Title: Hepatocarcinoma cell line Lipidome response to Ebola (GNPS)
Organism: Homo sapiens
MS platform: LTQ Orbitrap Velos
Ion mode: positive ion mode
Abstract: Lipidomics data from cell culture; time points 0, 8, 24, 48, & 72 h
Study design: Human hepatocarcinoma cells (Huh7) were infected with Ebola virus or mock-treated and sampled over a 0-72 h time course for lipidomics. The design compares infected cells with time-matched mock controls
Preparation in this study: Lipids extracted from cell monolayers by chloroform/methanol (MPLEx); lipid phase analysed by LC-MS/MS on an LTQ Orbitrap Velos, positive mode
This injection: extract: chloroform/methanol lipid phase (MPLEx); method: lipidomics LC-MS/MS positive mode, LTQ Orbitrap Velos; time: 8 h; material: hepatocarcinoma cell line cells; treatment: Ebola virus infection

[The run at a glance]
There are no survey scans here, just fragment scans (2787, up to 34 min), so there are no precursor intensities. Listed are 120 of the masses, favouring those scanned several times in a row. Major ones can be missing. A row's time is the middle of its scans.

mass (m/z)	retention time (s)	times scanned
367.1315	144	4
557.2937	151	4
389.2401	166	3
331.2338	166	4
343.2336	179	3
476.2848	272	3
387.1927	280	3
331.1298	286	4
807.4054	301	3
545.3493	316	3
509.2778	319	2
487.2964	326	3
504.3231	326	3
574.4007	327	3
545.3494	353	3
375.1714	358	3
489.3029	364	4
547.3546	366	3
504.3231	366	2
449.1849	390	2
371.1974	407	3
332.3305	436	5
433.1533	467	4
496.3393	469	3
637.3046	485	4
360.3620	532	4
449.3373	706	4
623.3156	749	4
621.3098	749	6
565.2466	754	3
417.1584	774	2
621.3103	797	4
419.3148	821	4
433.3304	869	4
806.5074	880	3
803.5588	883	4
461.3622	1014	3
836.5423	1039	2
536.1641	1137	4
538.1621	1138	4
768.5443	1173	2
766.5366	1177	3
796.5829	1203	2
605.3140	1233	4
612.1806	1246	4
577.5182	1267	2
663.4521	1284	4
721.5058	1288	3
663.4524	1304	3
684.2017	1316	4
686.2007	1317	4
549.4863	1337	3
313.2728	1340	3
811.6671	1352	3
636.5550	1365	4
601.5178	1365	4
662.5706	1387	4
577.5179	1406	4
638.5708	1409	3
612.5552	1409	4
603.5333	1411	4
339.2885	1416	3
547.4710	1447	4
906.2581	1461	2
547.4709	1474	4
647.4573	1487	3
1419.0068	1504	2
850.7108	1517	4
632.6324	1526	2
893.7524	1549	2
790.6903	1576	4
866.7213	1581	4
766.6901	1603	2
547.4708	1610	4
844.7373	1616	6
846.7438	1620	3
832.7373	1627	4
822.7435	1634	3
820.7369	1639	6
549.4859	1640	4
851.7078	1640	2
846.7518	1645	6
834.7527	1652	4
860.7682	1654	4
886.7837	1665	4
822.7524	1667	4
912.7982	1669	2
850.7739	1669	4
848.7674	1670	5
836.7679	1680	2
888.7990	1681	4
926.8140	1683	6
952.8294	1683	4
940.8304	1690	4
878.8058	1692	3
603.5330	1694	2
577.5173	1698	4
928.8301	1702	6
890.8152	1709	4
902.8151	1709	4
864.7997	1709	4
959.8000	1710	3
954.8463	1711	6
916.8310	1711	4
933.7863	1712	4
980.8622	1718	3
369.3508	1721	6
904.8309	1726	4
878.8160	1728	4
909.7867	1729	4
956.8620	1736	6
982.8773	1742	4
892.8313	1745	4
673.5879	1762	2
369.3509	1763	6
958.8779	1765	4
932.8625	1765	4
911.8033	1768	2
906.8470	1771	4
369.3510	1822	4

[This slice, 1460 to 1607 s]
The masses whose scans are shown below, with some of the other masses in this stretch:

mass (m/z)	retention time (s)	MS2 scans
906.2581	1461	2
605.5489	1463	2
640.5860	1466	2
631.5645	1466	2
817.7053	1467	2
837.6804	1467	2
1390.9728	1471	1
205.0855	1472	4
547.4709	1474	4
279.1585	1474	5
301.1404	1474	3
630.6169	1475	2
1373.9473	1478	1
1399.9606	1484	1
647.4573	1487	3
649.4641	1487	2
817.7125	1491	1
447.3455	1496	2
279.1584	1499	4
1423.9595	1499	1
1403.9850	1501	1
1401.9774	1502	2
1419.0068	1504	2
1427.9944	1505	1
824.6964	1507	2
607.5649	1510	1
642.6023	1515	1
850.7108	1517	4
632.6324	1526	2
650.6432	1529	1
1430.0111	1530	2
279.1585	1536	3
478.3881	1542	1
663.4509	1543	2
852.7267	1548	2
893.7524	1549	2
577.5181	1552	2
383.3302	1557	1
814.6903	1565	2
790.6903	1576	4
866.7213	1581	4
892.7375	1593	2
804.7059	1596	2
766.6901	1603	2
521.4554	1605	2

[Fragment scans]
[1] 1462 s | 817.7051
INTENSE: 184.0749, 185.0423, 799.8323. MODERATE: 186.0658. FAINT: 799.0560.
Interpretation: Tentatively the lipid SM 42:1;O2 (C47H95N2O6P, [M+H]+). The selected precursor is its M+2 isotope peak.

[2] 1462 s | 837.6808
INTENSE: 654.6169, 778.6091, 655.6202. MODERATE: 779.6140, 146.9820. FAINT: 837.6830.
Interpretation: Likely formula C47H95N2O6P ([M+Na]+, ion C47H95N2NaO6P+).
Assigned peaks: 146.9820 C2H5NaO4P+; 778.6091 C44H86NNaO6P+ (C3H9N lost); 837.6830 C47H95N2NaO6P+ (precursor)

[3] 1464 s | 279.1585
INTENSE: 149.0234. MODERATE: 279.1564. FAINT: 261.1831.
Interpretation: Likely formula C16H22O4 ([M+H]+, ion C16H23O4+).
Assigned peaks: 149.0234 C8H5O3+; 279.1564 C16H23O4+ (precursor)
Candidates for C16H22O4 [M+H]+, with the chance of each: 0.29 Dibutyl phthalate, CCCCOC(=O)c1ccccc1C(=O)OCCCC; 0.08 Diisobutyl phthalate, CC(C)COC(=O)c1ccccc1C(=O)OCC(C)C; 0.06 Octyl hydrogen phthalate, CCCCCCCCOC(=O)c1ccccc1C(=O)O; 0.57 none of these

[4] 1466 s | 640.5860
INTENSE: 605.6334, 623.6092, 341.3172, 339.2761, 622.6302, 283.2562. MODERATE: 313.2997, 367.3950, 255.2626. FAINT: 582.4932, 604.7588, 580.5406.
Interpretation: Tentative composition C39H78NO5+. Much of the strong signal is not assigned to this ion.

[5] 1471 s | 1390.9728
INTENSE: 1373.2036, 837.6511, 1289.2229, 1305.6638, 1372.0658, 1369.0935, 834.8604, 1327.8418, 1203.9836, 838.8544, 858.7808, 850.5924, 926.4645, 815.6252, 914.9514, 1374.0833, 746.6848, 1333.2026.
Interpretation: Tentative composition C75H142NO17P2+. Another ion of the same compound would help confirm this.

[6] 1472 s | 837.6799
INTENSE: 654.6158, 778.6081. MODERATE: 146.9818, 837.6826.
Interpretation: Probably SM 42:1;O2, C47H95N2O6P, as [M+Na]+.
Assigned peaks: 146.9818 C2H5NaO4P+; 654.6158 C42H81NNaO2+; 778.6081 C44H86NNaO6P+ (C3H9N lost); 837.6826 C47H95N2NaO6P+ (precursor)

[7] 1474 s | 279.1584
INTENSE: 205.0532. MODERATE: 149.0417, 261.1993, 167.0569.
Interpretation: Ion formula C16H23O4+; adduct and structure open. This scan alone may not settle the call. Much of the strong signal is not assigned to this ion.

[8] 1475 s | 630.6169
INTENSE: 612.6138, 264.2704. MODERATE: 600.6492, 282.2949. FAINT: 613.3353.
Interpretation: ceramide; Cer 18:1;O2/24:1; C42H81NO3; [M+H-H2O]+. Double-bond positions are not determined.

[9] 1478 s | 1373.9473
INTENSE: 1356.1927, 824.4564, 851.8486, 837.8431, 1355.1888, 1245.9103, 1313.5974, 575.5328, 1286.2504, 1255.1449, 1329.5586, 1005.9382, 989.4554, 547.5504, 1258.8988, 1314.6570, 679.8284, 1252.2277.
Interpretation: Tentative composition C75H139O17P2+. Another ion of the same compound would help confirm this.

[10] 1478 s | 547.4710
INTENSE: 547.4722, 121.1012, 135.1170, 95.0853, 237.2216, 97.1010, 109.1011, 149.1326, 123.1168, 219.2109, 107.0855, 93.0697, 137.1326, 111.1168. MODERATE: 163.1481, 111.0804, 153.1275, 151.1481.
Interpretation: Likely formula C35H64O5 ([M+H-H2O]+, ion C35H63O4+).
Assigned peaks: 93.0697 C7H9+; 95.0853 C7H11+; 97.1010 C7H13+; 107.0855 C8H11+; 109.1011 C8H13+; 111.0804 C7H11O+; 111.1168 C8H15+; 121.1012 C9H13+; 123.1168 C9H15+; 135.1170 C10H15+; 137.1326 C10H17+; 149.1326 C11H17+; 151.1481 C11H19+; 153.1275 C10H17O+; 163.1481 C12H19+; 219.2109 C16H27+; 237.2216 C16H29O+; 547.4722 C35H63O4+ (precursor)

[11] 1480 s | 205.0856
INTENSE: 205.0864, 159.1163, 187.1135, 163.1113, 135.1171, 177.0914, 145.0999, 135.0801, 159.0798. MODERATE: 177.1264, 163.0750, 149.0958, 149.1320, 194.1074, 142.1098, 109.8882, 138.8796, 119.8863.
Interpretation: Tentative composition C12H13O3+. This scan alone may not settle the call.

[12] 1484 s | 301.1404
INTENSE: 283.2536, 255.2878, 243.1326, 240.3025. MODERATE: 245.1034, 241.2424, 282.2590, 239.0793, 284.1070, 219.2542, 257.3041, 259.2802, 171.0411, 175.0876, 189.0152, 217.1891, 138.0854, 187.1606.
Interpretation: Tentative composition C16H22NaO4+. Much of the strong signal is not assigned to this ion.

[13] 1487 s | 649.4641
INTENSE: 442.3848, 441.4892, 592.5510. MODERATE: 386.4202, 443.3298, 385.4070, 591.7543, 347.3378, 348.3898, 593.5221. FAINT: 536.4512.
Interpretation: Ion formula C42H64O3P+; adduct and structure open. The selected precursor is its M+2 isotope peak.

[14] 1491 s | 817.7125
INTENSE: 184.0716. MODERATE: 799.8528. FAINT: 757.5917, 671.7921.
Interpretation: Tentative composition C47H98N2O6P+. This scan alone may not settle the call.

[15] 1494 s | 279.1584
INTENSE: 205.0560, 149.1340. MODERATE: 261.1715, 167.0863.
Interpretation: Ion formula C16H23O4+; adduct and structure open. This scan alone may not settle the call. Much of the strong signal is not assigned to this ion.

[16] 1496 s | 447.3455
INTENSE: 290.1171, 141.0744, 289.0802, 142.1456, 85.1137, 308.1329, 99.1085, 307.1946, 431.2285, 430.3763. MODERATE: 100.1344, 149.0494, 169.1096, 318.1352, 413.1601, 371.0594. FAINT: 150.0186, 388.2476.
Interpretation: Tentative composition C28H47O4+. Much of the strong signal is not assigned to this ion.

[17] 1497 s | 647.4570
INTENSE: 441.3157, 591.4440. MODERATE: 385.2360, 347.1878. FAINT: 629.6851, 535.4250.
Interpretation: Tentative composition C42H64O3P+. This scan alone may not settle the call.

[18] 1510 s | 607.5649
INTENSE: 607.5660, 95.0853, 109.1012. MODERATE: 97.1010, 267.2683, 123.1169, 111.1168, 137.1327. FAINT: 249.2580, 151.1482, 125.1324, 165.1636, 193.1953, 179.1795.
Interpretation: Ion formula C39H75O4+; adduct and structure open.
Assigned peaks: 95.0853 C7H11+; 97.1010 C7H13+; 109.1012 C8H13+; 111.1168 C8H15+; 123.1169 C9H15+; 125.1324 C9H17+; 137.1327 C10H17+; 151.1482 C11H19+; 165.1636 C12H21+; 249.2580 C18H33+; 267.2683 C18H35O+; 607.5660 C39H75O4+ (precursor)

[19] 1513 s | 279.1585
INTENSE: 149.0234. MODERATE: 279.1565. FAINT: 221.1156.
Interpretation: Likely formula C16H22O4 ([M+H]+, ion C16H23O4+).
Assigned peaks: 149.0234 C8H5O3+; 279.1565 C16H23O4+ (precursor)
Candidates for C16H22O4 [M+H]+, with the chance of each: 0.29 Diisobutyl phthalate, CC(C)COC(=O)c1ccccc1C(=O)OCC(C)C; 0.07 Dibutyl phthalate, CCCCOC(=O)c1ccccc1C(=O)OCCCC; 0.07 Octyl hydrogen phthalate, CCCCCCCCOC(=O)c1ccccc1C(=O)O; 0.57 none of these

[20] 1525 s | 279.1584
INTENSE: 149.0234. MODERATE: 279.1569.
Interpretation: Likely formula C16H22O4 ([M+H]+, ion C16H23O4+). Likely class: Benzene and substituted derivatives.
Assigned peaks: 149.0234 C8H5O3+; 279.1569 C16H23O4+ (precursor)
Candidates for C16H22O4 [M+H]+, with the chance of each: 0.29 Diisobutyl phthalate, CC(C)COC(=O)c1ccccc1C(=O)OCC(C)C; 0.07 Dibutyl phthalate, CCCCOC(=O)c1ccccc1C(=O)OCCCC; 0.06 Octyl hydrogen phthalate, CCCCCCCCOC(=O)c1ccccc1C(=O)O; 0.58 none of these

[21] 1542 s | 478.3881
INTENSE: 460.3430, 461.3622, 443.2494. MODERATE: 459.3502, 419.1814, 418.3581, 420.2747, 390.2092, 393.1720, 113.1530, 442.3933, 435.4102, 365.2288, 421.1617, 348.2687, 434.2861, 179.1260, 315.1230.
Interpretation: Tentative composition C29H52NO4+. Much of the strong signal is not assigned to this ion.

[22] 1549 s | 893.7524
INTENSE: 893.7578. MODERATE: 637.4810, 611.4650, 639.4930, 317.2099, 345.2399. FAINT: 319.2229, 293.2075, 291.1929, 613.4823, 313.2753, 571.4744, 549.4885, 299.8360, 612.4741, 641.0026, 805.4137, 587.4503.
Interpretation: Ion formula C53H101N2O8+; adduct and structure open. Another ion of the same compound would help confirm this.
Assigned peaks: 293.2075 C13H29N2O5+; 313.2753 C22H35N+•; 319.2229 C15H31N2O5+; 345.2399 C17H33N2O5+; 549.4885 C35H65O4+; 587.4503 C33H63O8+; 611.4650 C34H63N2O7+; 637.4810 C36H65N2O7+; 639.4930 C36H67N2O7+; 893.7578 C53H101N2O8+ (precursor)

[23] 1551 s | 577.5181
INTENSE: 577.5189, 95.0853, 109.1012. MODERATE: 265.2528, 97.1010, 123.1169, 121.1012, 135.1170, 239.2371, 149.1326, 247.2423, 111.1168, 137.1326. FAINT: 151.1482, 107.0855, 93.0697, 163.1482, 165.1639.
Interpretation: Ion formula C37H69O4+; adduct and structure open. Likely class: Glycerolipids.
Assigned peaks: 93.0697 C7H9+; 95.0853 C7H11+; 97.1010 C7H13+; 107.0855 C8H11+; 109.1012 C8H13+; 111.1168 C8H15+; 121.1012 C9H13+; 123.1169 C9H15+; 135.1170 C10H15+; 137.1326 C10H17+; 149.1326 C11H17+; 151.1482 C11H19+; 163.1482 C12H19+; 165.1639 C12H21+; 239.2371 C16H31O+; 247.2423 C18H31+; 265.2528 C18H33O+; 577.5189 C37H69O4+ (precursor)

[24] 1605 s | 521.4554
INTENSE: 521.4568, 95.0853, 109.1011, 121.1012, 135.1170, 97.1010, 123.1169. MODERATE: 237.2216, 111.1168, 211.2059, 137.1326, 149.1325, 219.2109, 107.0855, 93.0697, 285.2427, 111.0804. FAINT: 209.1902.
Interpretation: Ion formula C33H61O4+; adduct and structure open. Likely class: Glycerolipids.
Assigned peaks: 93.0697 C7H9+; 95.0853 C7H11+; 97.1010 C7H13+; 107.0855 C8H11+; 109.1011 C8H13+; 111.0804 C7H11O+; 111.1168 C8H15+; 121.1012 C9H13+; 123.1169 C9H15+; 135.1170 C10H15+; 137.1326 C10H17+; 149.1325 C11H17+; 209.1902 C14H25O+; 211.2059 C14H27O+; 219.2109 C16H27+; 237.2216 C16H29O+; 285.2427 C17H33O3+; 521.4568 C33H61O4+ (precursor)

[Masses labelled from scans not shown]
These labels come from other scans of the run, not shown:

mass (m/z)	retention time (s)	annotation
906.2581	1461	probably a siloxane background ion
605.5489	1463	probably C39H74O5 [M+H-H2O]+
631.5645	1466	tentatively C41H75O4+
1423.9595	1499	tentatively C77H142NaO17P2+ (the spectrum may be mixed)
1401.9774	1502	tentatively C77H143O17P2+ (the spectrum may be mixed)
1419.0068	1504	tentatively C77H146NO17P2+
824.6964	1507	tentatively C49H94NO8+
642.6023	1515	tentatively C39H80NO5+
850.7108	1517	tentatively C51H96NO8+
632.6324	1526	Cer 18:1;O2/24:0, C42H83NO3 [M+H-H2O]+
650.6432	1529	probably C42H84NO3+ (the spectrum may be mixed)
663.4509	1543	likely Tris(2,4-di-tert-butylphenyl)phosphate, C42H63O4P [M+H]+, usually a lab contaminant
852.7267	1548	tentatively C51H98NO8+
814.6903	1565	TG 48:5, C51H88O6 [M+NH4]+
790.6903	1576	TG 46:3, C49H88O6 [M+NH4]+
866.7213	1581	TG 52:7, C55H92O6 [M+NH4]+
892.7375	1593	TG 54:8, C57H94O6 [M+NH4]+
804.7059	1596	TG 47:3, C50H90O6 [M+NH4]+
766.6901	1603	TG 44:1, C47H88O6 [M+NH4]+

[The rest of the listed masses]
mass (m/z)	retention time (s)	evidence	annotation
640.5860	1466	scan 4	tentatively C39H78NO5+ (the spectrum may be mixed)
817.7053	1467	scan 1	perhaps an isotope peak of C47H96N2O6P+
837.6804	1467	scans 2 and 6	likely SM 42:1;O2, C47H95N2O6P [M+Na]+
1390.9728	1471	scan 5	tentatively C75H142NO17P2+
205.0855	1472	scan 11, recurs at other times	tentatively C12H13O3+ (perhaps background, or a peak's tail)
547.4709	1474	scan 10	probably C35H64O5 [M+H-H2O]+
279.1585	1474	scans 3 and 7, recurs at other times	probably C16H22O4 [M+H]+ (perhaps background, or a peak's tail)
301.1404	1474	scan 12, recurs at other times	tentatively C16H22NaO4+ (the spectrum may be mixed) (perhaps background, or a peak's tail)
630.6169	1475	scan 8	Cer 18:1;O2/24:1, C42H81NO3 [M+H-H2O]+
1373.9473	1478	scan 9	tentatively C75H139O17P2+
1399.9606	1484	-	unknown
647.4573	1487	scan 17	tentatively C42H64O3P+
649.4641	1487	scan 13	perhaps an isotope peak of C42H64O3P+
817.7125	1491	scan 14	tentatively C47H98N2O6P+
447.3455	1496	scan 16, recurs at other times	tentatively C28H47O4+ (the spectrum may be mixed) (perhaps background, or a peak's tail)
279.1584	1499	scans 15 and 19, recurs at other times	probably C16H22O4 [M+H]+ (perhaps background, or a peak's tail)
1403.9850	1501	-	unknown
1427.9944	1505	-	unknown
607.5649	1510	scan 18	C39H75O4+
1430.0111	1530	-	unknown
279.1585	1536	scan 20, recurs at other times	probably C16H22O4 [M+H]+ (perhaps background, or a peak's tail)
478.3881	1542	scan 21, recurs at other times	tentatively C29H52NO4+ (the spectrum may be mixed) (perhaps background, or a peak's tail)
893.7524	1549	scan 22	probably C53H101N2O8+
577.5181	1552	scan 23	C37H69O4+
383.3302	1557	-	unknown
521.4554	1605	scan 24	C33H61O4+